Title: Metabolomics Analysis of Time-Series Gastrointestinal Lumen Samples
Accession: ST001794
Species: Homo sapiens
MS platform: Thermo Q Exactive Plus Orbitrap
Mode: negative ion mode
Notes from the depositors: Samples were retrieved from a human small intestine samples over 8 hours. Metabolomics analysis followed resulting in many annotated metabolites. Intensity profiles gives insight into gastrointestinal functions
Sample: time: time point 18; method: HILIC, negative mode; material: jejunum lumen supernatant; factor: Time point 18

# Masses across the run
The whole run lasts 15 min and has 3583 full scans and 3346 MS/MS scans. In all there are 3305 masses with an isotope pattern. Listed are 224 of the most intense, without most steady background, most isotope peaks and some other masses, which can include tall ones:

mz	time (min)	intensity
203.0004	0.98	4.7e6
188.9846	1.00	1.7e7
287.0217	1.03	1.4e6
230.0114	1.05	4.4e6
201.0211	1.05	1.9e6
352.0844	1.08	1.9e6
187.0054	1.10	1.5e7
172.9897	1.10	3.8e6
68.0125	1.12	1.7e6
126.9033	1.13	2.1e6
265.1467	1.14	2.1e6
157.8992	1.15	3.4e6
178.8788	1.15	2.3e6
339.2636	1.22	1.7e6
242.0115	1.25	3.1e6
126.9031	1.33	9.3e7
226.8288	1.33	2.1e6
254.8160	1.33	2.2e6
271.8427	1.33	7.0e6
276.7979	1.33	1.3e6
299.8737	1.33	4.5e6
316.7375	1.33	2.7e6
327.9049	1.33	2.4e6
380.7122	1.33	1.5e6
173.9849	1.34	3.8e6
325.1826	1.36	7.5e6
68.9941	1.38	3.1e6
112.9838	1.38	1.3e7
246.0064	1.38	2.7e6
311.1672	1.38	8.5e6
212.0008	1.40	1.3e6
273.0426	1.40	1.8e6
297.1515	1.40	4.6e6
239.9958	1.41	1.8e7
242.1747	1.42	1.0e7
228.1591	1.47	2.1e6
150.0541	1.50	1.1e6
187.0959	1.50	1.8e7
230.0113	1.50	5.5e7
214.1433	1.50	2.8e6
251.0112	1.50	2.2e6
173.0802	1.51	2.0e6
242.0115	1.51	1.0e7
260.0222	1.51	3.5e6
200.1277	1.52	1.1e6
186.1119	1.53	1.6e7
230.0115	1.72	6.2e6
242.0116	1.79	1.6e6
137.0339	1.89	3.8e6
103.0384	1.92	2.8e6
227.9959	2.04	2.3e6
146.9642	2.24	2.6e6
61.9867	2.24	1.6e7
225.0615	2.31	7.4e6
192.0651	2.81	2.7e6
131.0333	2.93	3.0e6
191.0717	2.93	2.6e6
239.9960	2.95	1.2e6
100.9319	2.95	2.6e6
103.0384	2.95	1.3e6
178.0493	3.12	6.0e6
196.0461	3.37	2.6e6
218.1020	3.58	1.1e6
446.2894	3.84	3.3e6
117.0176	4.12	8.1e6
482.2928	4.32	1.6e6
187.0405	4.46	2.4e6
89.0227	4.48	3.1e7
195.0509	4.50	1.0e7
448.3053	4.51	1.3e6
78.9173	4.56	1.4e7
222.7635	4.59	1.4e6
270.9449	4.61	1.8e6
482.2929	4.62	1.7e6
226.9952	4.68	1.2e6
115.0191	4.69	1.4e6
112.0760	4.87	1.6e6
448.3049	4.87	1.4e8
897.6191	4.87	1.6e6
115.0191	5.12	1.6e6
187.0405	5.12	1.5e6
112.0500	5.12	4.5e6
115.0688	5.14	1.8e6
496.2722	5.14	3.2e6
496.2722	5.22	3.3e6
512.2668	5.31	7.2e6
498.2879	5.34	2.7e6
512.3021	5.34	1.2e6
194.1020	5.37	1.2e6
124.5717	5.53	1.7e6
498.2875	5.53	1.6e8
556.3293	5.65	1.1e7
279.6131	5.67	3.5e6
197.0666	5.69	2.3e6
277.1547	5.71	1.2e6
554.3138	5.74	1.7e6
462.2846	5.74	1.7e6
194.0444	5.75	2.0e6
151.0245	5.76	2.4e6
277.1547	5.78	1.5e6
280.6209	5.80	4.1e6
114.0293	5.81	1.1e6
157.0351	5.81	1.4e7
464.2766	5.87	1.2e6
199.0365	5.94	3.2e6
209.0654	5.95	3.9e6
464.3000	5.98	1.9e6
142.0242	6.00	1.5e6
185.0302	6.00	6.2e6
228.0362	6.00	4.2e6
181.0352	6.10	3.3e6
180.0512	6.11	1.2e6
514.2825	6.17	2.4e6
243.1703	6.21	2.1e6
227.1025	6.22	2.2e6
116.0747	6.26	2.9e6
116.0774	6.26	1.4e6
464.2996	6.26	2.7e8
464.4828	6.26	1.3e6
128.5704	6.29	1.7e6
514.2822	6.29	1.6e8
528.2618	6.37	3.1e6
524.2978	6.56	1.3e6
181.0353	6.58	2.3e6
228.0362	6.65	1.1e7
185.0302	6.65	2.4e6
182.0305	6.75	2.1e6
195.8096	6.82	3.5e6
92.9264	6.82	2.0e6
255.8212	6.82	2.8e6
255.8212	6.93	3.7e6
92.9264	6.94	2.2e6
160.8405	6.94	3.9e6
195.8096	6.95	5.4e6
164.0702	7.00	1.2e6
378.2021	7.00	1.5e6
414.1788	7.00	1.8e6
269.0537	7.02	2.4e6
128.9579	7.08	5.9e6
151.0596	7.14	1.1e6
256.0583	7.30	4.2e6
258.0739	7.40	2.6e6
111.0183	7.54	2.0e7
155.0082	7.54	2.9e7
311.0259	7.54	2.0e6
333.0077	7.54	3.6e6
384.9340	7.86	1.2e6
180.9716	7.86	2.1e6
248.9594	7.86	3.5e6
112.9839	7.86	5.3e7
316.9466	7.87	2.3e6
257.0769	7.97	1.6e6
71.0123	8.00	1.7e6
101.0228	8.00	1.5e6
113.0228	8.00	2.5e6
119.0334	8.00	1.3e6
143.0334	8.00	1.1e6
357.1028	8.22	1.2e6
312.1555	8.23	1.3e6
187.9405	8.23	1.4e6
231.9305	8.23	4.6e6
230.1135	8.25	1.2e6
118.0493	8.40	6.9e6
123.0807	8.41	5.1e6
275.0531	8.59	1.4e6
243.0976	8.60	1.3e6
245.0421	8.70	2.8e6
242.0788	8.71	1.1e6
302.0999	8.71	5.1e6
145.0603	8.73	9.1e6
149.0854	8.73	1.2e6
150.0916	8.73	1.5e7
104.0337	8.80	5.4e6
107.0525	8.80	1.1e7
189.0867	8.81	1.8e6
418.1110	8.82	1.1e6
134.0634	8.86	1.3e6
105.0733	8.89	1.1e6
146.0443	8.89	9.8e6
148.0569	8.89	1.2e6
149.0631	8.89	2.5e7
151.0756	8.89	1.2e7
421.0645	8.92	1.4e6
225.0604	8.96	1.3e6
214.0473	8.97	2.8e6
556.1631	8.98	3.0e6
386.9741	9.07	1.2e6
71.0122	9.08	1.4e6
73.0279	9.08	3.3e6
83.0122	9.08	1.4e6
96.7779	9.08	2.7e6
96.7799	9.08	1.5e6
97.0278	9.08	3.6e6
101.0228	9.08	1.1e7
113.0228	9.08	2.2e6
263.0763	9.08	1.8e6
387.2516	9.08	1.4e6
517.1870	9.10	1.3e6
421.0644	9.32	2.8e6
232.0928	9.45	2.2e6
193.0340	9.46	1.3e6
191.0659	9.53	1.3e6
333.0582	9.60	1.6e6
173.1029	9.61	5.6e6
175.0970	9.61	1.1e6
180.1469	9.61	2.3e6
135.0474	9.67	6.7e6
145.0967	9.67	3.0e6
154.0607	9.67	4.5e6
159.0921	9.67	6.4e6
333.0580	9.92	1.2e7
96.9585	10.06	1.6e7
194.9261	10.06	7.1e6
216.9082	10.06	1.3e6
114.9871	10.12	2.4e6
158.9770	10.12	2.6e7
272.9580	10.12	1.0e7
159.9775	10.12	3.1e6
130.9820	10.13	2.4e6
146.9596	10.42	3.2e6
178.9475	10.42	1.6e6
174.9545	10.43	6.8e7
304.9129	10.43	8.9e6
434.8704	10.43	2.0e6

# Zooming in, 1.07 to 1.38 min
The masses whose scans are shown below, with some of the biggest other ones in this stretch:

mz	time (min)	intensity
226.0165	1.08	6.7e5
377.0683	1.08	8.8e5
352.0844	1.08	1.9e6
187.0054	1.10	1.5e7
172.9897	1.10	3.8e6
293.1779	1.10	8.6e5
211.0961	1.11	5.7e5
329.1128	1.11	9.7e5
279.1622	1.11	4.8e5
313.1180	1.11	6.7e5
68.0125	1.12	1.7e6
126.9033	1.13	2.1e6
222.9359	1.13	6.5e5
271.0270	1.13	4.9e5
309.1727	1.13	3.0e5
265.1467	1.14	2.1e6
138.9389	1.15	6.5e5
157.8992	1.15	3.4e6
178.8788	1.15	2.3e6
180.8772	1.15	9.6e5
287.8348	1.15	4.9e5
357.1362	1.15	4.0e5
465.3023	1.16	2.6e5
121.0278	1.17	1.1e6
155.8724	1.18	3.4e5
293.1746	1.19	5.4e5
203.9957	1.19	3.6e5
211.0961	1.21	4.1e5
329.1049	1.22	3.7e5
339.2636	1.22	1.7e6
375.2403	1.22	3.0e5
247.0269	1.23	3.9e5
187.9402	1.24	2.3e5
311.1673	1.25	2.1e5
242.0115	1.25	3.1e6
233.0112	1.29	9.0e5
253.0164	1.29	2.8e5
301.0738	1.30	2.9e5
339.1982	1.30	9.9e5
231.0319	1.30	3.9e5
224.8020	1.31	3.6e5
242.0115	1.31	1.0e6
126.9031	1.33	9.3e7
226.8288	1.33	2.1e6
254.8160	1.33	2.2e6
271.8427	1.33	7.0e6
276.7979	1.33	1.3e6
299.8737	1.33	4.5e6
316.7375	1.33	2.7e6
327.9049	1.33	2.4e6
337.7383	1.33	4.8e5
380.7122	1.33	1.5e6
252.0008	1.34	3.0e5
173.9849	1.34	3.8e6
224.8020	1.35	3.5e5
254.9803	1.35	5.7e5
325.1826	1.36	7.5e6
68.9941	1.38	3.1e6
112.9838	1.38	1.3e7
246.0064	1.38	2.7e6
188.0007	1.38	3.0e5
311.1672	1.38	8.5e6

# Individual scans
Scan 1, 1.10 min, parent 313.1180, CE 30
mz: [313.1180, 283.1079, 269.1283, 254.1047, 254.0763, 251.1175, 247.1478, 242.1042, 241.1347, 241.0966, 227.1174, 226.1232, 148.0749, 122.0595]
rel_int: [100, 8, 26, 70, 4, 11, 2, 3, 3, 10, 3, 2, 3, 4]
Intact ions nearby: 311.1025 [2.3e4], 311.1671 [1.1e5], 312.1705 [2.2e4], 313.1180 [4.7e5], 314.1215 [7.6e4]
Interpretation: Tentative composition C17H17N2O4-. A better scan would help confirm this. Estimated probability 0.89.
Assigned peaks:
  m/z 122.0595 C7H8NO-
  m/z 148.0749 C9H10NO-
  m/z 227.1174 C14H15N2O-
  m/z 241.0966 C14H13N2O2-
  m/z 251.1175 C16H15N2O-
  m/z 254.1047 C15H14N2O2-•
  m/z 269.1283 C16H17N2O2-
  m/z 313.1180 C17H17N2O4- precursor

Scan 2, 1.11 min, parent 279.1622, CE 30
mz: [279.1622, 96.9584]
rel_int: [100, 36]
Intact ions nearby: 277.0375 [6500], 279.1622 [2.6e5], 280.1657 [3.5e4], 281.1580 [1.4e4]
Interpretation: Likely formula C13H28O4S ([M-H]-, ion C13H27O4S-). A better scan would help confirm this. Estimated probability 0.83.
Chance of each structure for C13H28O4S [M-H]-:
  tridecyl hydrogen sulfate, CCCCCCCCCCCCCOS(=O)(=O)O, p=0.27
  10-methyldodecyl hydrogen sulfate, CCC(C)CCCCCCCCCOS(=O)(=O)O, p=0.05
  7-methyldodecyl hydrogen sulfate, CCCCCC(C)CCCCCCOS(=O)(=O)O, p=0.04
  2,9-dimethylundecyl hydrogen sulfate, CCC(C)CCCCCCC(C)COS(=O)(=O)O, p=0.03
  2-methyldodecyl hydrogen sulfate, CCCCCCCCCCC(C)COS(=O)(=O)O, p=0.03
  other, p=0.58
Assigned peaks:
  m/z 96.9584 HO4S-
  m/z 279.1622 C13H27O4S- precursor

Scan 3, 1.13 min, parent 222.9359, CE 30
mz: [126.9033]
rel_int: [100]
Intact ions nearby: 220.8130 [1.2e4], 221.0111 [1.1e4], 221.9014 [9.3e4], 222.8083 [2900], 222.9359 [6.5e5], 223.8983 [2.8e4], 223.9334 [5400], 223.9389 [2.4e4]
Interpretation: Likely inorganic or metal-containing ion. Estimated probability 0.65.

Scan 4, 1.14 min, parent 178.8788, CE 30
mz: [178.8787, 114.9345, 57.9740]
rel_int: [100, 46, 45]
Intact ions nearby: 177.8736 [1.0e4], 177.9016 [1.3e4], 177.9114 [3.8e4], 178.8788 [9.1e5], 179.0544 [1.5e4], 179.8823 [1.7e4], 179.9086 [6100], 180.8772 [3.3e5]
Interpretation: Likely inorganic or metal-containing ion. A better scan would help confirm this. Estimated probability 0.72.

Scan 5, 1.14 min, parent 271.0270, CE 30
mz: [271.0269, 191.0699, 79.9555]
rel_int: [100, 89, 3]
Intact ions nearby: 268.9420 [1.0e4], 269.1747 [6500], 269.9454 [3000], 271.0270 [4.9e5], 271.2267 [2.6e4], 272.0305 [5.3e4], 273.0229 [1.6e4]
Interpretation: Likely formula C11H12O6S ([M-H]-, ion C11H11O6S-). Estimated probability 0.99.
Chance of each structure for C11H12O6S [M-H]-:
  5-(4'-Hydroxyphenyl)-gamma-valerolactone 4'-sulfate, O=C1CCC(Cc2ccc(OS(=O)(=O)O)cc2)O1, p=0.15
  5-(Hydroxyphenyl)-gamma-valerolactone-O-sulphate, O=C1CCC(Cc2cccc(OS(=O)(=O)O)c2)O1, p=0.03
  other, p=0.82
Assigned peaks:
  m/z 191.0699 C11H11O3-
  m/z 271.0269 C11H11O6S- precursor

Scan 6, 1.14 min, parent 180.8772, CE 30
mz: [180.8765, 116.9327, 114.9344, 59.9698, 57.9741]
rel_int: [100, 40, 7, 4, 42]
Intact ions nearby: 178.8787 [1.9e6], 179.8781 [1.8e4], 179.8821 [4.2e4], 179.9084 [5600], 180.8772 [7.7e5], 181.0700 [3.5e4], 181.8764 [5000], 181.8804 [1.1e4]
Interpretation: Likely inorganic or metal-containing ion. Estimated probability 0.80.

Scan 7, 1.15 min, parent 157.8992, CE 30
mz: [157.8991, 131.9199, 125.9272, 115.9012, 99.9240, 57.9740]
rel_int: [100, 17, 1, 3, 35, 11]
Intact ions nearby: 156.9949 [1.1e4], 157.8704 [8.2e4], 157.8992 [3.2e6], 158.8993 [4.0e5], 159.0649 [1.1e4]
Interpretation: Likely inorganic or metal-containing ion. Estimated probability 0.80.

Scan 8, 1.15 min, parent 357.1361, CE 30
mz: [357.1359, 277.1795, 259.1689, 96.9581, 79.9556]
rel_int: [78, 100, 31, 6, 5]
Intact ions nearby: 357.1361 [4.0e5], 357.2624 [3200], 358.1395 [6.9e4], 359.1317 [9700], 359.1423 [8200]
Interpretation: Likely formula C17H26O6S ([M-H]-, ion C17H25O6S-). Estimated probability 0.82.
Assigned peaks:
  m/z 96.9581 HO4S-
  m/z 259.1689 C17H23O2-
  m/z 277.1795 C17H25O3-
  m/z 357.1359 C17H25O6S- precursor

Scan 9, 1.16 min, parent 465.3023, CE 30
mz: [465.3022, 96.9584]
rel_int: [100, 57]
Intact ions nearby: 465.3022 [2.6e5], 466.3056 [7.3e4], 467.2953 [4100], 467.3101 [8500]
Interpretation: Tentatively cholesterol sulfate, CC(C)CCCC(C)C1CCC2C3CC=C4CC(OS(=O)(=O)O)CCC4(C)C3CCC12C or a related isomer (C27H46O4S, [M-H]-). Estimated probability 0.57. Likely class: Steroids and steroid derivatives.
Chance of each structure for C27H46O4S [M-H]-:
  cholesterol sulfate, CC(C)CCCC(C)C1CCC2C3CC=C4CC(OS(=O)(=O)O)CCC4(C)C3CCC12C, p=0.38
  CC(CCC(C)(C)C)C1CCC2C3CC=C4CC(OS(=O)(=O)O)CCC4(C)C3CCC12C, p=0.11
  CC(C)CCCC(C)C1CC2C3CC=C4CC(OS(=O)(=O)O)CCC4(C)C3CCC2(C)C1, p=0.07
  CC(C)CCCC(C)C1CCC2C3CC=C4CCCC(OS(=O)(=O)O)C4(C)C3CCC12C, p=0.06
  5a-cholest-7-en-3b-ol sulfate, CC(C)CCCC(C)C1CCC2C3=CCC4CC(OS(=O)(=O)O)CCC4(C)C3CCC21C, p=0.04
  other, p=0.34
Assigned peaks:
  m/z 96.9584 HO4S-
  m/z 465.3022 C27H45O4S- precursor

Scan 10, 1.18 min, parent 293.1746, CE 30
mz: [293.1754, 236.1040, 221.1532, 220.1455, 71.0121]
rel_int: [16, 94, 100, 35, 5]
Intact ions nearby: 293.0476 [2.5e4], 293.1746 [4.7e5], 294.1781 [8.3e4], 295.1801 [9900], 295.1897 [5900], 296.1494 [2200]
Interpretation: Likely formula C17H26O4 ([M-H]-, ion C17H25O4-). Estimated probability 0.99.
Chance of each structure for C17H26O4 [M-H]-:
  CC(C)(C)C1=CC(O)(CCC(=O)O)C=C(C(C)(C)C)C1=O, p=0.37
  CCOC(=O)C1=CC(O)(C(C)(C)C)C(=O)C(C(C)(C)C)=C1, p=0.04
  (3,5-ditert-butyl-4-hydroxyphenyl) 3-hydroxypropanoate, CC(C)(C)c1cc(OC(=O)CCO)cc(C(C)(C)C)c1O, p=0.04
  other, p=0.55
Assigned peaks:
  m/z 71.0121 C3H3O2-
  m/z 220.1455 C14H20O2-•
  m/z 221.1532 C14H21O2-
  m/z 236.1040 C13H16O4-•
  m/z 293.1754 C17H25O4- precursor

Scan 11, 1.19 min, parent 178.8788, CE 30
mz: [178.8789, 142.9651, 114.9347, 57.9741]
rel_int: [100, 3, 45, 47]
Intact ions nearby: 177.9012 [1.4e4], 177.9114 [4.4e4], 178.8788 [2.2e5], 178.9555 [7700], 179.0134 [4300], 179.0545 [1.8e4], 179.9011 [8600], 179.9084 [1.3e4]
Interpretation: Likely inorganic or metal-containing ion. A better scan would help confirm this. Estimated probability 0.72.

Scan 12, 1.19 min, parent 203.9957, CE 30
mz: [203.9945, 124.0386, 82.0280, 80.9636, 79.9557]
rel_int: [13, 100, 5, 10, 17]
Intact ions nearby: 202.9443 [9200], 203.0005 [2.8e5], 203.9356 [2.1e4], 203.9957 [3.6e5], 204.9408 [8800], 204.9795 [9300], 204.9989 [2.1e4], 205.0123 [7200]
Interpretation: Likely formula C6H7NO5S ([M-H]-, ion C6H6NO5S-). Estimated probability 1.00. Likely class: Organic sulfuric acids and derivatives.
Chance of each structure for C6H7NO5S [M-H]-:
  (3-amino-5-hydroxyphenyl) hydrogen sulfate, Nc1cc(O)cc(OS(=O)(=O)O)c1, p=0.10
  other, p=0.90
Assigned peaks:
  m/z 80.9636 HO3S-
  m/z 82.0280 C4H4NO-
  m/z 124.0386 C6H6NO2-
  m/z 203.9945 C6H6NO5S- precursor

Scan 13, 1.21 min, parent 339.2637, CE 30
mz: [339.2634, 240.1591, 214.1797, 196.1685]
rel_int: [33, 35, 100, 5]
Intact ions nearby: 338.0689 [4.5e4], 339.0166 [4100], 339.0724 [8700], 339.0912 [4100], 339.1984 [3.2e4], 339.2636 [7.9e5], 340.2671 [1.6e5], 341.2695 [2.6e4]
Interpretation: [M-H]- of C19H36N2O3; probably CUDA (internal standard), O=C(O)CCCCCCCCCCCNC(=O)NC1CCCCC1 or a near isomer. Estimated probability 0.84.
Chance of each structure for C19H36N2O3 [M-H]-:
  CUDA (internal standard), O=C(O)CCCCCCCCCCCNC(=O)NC1CCCCC1, p=0.38
  other, p=0.62
Assigned peaks:
  m/z 196.1685 C12H22NO-
  m/z 214.1797 C12H24NO2-
  m/z 240.1591 C13H22NO3-
  m/z 339.2634 C19H35N2O3- precursor

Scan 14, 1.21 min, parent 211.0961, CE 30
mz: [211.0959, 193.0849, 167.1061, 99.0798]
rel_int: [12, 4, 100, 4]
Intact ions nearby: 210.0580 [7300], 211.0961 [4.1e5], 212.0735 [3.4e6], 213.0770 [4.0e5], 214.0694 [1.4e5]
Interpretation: Tentative composition C11H15O4-. Estimated probability 0.63.
Chance of each structure for C11H16O4 [M-H]-:
  Methylenolactocin, C=C1C(=O)OC(CCCCC)C1C(=O)O, p=0.16
  4-pentyl-3,3a,4,6a-tetrahydrofuro[2,3-c]furan-2,6-dione, CCCCCC1OC(=O)C2OC(=O)CC12, p=0.07
  other, p=0.77
Assigned peaks:
  m/z 99.0798 C6H11O-
  m/z 167.1061 C10H15O2-
  m/z 211.0959 C11H15O4- precursor

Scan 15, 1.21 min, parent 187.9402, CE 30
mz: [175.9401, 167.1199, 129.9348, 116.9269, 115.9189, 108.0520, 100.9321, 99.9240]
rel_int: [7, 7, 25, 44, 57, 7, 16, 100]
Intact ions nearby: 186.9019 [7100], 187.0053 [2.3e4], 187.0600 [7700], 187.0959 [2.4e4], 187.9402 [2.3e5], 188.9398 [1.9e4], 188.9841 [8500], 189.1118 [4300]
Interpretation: Likely inorganic or metal-containing ion. Estimated probability 0.80.

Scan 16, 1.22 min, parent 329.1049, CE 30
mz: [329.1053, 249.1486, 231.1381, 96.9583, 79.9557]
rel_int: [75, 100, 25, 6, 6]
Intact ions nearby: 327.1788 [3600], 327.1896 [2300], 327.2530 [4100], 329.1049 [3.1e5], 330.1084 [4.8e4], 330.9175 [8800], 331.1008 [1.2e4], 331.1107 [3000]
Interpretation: Likely formula C15H22O6S ([M-H]-, ion C15H21O6S-). Estimated probability 0.99.
Assigned peaks:
  m/z 96.9583 HO4S-
  m/z 231.1381 C15H19O2-
  m/z 249.1486 C15H21O3-
  m/z 329.1053 C15H21O6S- precursor

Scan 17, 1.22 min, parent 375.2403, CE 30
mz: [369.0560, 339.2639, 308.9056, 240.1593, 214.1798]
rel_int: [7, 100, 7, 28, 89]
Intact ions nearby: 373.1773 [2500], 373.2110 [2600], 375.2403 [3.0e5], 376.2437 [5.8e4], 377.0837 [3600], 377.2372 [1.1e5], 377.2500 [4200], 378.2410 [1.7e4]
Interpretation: Comes out with scan 13, and together they fit one molecule, C19H36N2O3, as [M-H]- there and [M+Cl]- here. That would make the ion C19H36ClN2O3-.
Chance of each structure for C19H36N2O3 [M+Cl]-:
  CUDA (internal standard), O=C(O)CCCCCCCCCCCNC(=O)NC1CCCCC1, p=0.08
  CCC=CCCNC(=O)NCCCCCCCCCCCC(=O)O (in silico), p=0.03
  other, p=0.89
Assigned peaks:
  m/z 214.1798 C12H24NO2-
  m/z 240.1593 C13H22NO3-
  m/z 339.2639 C19H35N2O3-

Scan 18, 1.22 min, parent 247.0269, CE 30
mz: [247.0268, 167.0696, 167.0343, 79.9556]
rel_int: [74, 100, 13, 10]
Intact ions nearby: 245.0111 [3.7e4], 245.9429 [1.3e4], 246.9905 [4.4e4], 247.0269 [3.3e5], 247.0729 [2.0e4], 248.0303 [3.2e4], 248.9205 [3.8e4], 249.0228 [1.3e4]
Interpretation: Likely formula C9H12O6S ([M-H]-, ion C9H11O6S-). Estimated probability 0.99. Likely class: Organic sulfuric acids and derivatives.
Assigned peaks:
  m/z 167.0343 C8H7O4-
  m/z 167.0696 C9H11O3-
  m/z 247.0268 C9H11O6S- precursor

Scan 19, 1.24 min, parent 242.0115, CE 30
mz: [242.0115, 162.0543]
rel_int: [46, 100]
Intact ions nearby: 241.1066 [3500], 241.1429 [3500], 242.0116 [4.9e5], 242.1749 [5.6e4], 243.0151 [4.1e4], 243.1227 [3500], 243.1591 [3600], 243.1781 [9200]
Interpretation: Likely formula C9H9NO5S ([M-H]-, ion C9H8NO5S-). Estimated probability 0.86.
Assigned peaks:
  m/z 162.0543 C9H8NO2-
  m/z 242.0115 C9H8NO5S- precursor

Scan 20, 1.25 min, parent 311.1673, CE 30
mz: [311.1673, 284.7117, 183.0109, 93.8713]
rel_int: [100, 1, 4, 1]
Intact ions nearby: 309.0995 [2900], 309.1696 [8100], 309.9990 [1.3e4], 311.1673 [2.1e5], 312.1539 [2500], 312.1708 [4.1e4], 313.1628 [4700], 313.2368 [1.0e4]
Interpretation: [M-H]- of C17H28O3S; probably C11-LAS, CCCCCCC(CCCC)c1ccc(S(=O)(=O)O)cc1 or a near isomer. Estimated probability 0.73.
Chance of each structure for C17H28O3S [M-H]-:
  C11-LAS, CCCCCCC(CCCC)c1ccc(S(=O)(=O)O)cc1, p=0.35
  4-undecan-3-ylbenzenesulfonic acid, CCCCCCCCC(CC)c1ccc(S(=O)(=O)O)cc1, p=0.15
  4-undecylbenzenesulfonic acid, CCCCCCCCCCCc1ccc(S(=O)(=O)O)cc1, p=0.05
  other, p=0.45
Assigned peaks:
  m/z 183.0109 C8H7O3S-
  m/z 311.1673 C17H27O3S- precursor

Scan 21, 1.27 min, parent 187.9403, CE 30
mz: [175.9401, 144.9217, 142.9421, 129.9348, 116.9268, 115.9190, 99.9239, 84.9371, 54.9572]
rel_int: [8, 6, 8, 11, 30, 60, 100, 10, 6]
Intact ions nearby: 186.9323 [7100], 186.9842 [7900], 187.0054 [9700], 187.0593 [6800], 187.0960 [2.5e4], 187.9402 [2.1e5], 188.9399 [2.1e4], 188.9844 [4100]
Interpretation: Likely inorganic or metal-containing ion. Estimated probability 0.80.

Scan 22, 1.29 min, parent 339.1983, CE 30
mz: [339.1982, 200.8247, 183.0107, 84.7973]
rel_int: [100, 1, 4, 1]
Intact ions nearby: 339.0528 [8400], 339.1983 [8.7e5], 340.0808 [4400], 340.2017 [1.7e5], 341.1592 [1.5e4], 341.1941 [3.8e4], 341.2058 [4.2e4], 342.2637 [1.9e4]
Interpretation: Tentative composition C19H31O3S-. A better scan would help confirm this. Estimated probability 0.70.
Assigned peaks:
  m/z 183.0107 C8H7O3S-
  m/z 339.1982 C19H31O3S- precursor

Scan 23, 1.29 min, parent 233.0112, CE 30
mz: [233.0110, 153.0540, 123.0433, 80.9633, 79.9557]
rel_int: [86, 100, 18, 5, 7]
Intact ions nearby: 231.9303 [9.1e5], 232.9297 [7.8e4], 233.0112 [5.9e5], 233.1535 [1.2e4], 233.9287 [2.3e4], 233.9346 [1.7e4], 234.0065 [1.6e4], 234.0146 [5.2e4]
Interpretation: Likely formula C8H10O6S ([M-H]-, ion C8H9O6S-). Estimated probability 0.99. Likely class: Organic sulfuric acids and derivatives.
Chance of each structure for C8H10O6S [M-H]-:
  Hydroxy Tyrosol 4-Sulfate, O=S(=O)(O)Oc1ccc(CCO)cc1O, p=0.09
  Hydroxytyrosol 3'-sulfate, O=S(=O)(O)Oc1cc(CCO)ccc1O, p=0.06
  other, p=0.85
Assigned peaks:
  m/z 80.9633 HO3S-
  m/z 123.0433 C7H7O2-
  m/z 153.0540 C8H9O3-
  m/z 233.0110 C8H9O6S- precursor

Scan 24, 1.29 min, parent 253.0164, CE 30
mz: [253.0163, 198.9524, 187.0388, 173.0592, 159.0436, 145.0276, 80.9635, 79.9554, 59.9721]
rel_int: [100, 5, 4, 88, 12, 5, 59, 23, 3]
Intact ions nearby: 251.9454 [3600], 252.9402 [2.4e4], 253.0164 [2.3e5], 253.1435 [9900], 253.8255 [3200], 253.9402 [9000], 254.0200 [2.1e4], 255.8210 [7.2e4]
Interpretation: Likely formula C11H10O5S ([M-H]-, ion C11H9O5S-). Estimated probability 0.97. Likely class: Naphthalenes.
Chance of each structure for C11H10O5S [M-H]-:
  Cc1cc(OS(=O)(=O)O)c2ccccc2c1O (in silico), p=0.15
  1,4-dihydroxy-3-methylnaphthalene-2-sulfonic acid, Cc1c(S(=O)(=O)O)c(O)c2ccccc2c1O, p=0.06
  menadione sulfonic acid, CC1(S(=O)(=O)O)CC(=O)c2ccccc2C1=O, p=0.04
  (4-hydroxy-2-methylnaphthalen-1-yl) hydrogen sulfate, Cc1cc(O)c2ccccc2c1OS(=O)(=O)O (in silico), p=0.03
  other, p=0.72
Assigned peaks:
  m/z 80.9635 HO3S-
  m/z 145.0276 C9H5O2-
  m/z 159.0436 C10H7O2-
  m/z 173.0592 C11H9O2-
  m/z 187.0388 C11H7O3-
  m/z 253.0163 C11H9O5S- precursor

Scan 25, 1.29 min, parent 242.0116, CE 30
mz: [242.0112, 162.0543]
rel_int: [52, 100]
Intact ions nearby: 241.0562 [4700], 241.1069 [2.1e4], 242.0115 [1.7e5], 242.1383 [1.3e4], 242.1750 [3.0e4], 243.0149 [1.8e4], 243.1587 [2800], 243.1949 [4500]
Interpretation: Likely formula C9H9NO5S ([M-H]-, ion C9H8NO5S-). Estimated probability 0.84.
Assigned peaks:
  m/z 162.0543 C9H8NO2-
  m/z 242.0112 C9H8NO5S- precursor

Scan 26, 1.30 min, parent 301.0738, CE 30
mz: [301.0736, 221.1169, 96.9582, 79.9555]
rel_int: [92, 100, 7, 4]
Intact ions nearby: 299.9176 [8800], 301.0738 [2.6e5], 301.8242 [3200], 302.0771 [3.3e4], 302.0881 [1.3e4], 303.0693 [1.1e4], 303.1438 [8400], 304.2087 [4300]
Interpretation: Likely formula C13H18O6S ([M-H]-, ion C13H17O6S-). Estimated probability 0.73.
Assigned peaks:
  m/z 96.9582 HO4S-
  m/z 221.1169 C13H17O3-
  m/z 301.0736 C13H17O6S- precursor

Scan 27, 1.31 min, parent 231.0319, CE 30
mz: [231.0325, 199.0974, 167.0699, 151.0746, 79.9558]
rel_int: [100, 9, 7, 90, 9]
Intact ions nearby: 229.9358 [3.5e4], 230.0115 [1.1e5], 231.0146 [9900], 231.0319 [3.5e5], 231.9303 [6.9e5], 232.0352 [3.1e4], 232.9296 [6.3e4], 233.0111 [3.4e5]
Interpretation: Likely formula C9H12O5S ([M-H]-, ion C9H11O5S-). Estimated probability 0.85. Likely class: Organic sulfuric acids and derivatives.
Assigned peaks:
  m/z 151.0746 C9H11O2-
  m/z 167.0699 C9H11O3-
  m/z 231.0325 C9H11O5S- precursor

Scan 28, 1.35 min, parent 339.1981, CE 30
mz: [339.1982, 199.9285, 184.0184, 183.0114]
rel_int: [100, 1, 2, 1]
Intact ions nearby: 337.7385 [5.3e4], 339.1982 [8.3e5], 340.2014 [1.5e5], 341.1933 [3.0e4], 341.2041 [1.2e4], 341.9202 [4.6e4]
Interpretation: Likely formula C19H32O3S ([M-H]-, ion C19H31O3S-). Estimated probability 0.71.
Assigned peaks:
  m/z 183.0114 C8H7O3S-
  m/z 184.0184 C8H8O3S-•
  m/z 339.1982 C19H31O3S- precursor

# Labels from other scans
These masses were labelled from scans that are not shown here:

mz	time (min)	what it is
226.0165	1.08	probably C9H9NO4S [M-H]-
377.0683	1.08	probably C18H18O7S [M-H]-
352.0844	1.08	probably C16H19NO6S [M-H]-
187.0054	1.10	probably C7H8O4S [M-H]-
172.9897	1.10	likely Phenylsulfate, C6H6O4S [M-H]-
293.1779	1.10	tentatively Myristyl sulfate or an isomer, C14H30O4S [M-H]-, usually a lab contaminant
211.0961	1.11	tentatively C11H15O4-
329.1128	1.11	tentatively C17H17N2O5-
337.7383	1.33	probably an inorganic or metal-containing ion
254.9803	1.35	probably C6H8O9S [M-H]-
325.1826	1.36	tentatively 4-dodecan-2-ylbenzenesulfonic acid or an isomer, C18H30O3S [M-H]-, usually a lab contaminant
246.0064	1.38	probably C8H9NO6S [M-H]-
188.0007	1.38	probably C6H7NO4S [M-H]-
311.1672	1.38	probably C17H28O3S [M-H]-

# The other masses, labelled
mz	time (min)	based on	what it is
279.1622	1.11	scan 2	probably C13H28O4S [M-H]-
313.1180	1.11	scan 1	tentatively C17H17N2O4-
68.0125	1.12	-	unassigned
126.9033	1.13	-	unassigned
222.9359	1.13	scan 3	probably an inorganic or metal-containing ion
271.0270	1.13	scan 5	probably C11H12O6S [M-H]-
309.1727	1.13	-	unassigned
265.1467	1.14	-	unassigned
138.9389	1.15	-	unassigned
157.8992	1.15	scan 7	probably an inorganic or metal-containing ion
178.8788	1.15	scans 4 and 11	probably an inorganic or metal-containing ion
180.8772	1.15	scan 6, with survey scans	probably an isotope peak of 178.8788
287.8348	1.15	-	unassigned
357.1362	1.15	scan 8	probably C17H26O6S [M-H]-
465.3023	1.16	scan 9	tentatively cholesterol sulfate or an isomer, C27H46O4S [M-H]-
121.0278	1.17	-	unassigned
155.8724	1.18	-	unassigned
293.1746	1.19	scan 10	probably C17H26O4 [M-H]-
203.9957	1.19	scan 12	probably C6H7NO5S [M-H]-
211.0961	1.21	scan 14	tentatively C11H15O4-
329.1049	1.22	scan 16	probably C15H22O6S [M-H]-
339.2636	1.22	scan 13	likely CUDA (internal standard) or an isomer, C19H36N2O3 [M-H]-, often an added standard
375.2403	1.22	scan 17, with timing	probably [M+Cl]- of the molecule that gives 339.2636 (likely CUDA (internal standard) or an isomer), often an added standard
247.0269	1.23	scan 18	probably C9H12O6S [M-H]-
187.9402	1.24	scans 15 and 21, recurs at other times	probably an inorganic or metal-containing ion (perhaps background, or a peak's tail)
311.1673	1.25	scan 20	likely C11-LAS or an isomer, C17H28O3S [M-H]-, usually a lab contaminant
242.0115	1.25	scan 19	probably C9H9NO5S [M-H]-
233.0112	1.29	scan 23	probably C8H10O6S [M-H]-
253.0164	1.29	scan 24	probably C11H10O5S [M-H]-
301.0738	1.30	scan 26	probably C13H18O6S [M-H]-
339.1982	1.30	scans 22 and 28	probably C19H32O3S [M-H]-
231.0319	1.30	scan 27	probably C9H12O5S [M-H]-
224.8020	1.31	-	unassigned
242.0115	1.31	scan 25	probably C9H9NO5S [M-H]-
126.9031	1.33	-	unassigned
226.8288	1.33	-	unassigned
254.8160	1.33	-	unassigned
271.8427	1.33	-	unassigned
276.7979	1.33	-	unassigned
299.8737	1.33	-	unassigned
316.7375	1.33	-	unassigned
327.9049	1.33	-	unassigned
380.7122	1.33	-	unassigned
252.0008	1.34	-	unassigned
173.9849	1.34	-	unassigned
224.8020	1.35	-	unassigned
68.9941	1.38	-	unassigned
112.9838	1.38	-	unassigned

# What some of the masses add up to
- At 1.22 min, 2 masses probably come from one molecule, likely CUDA (internal standard) or an isomer (C19H36N2O3), often an added standard: 339.2636 [M-H]- and 375.2403 [M+Cl]-.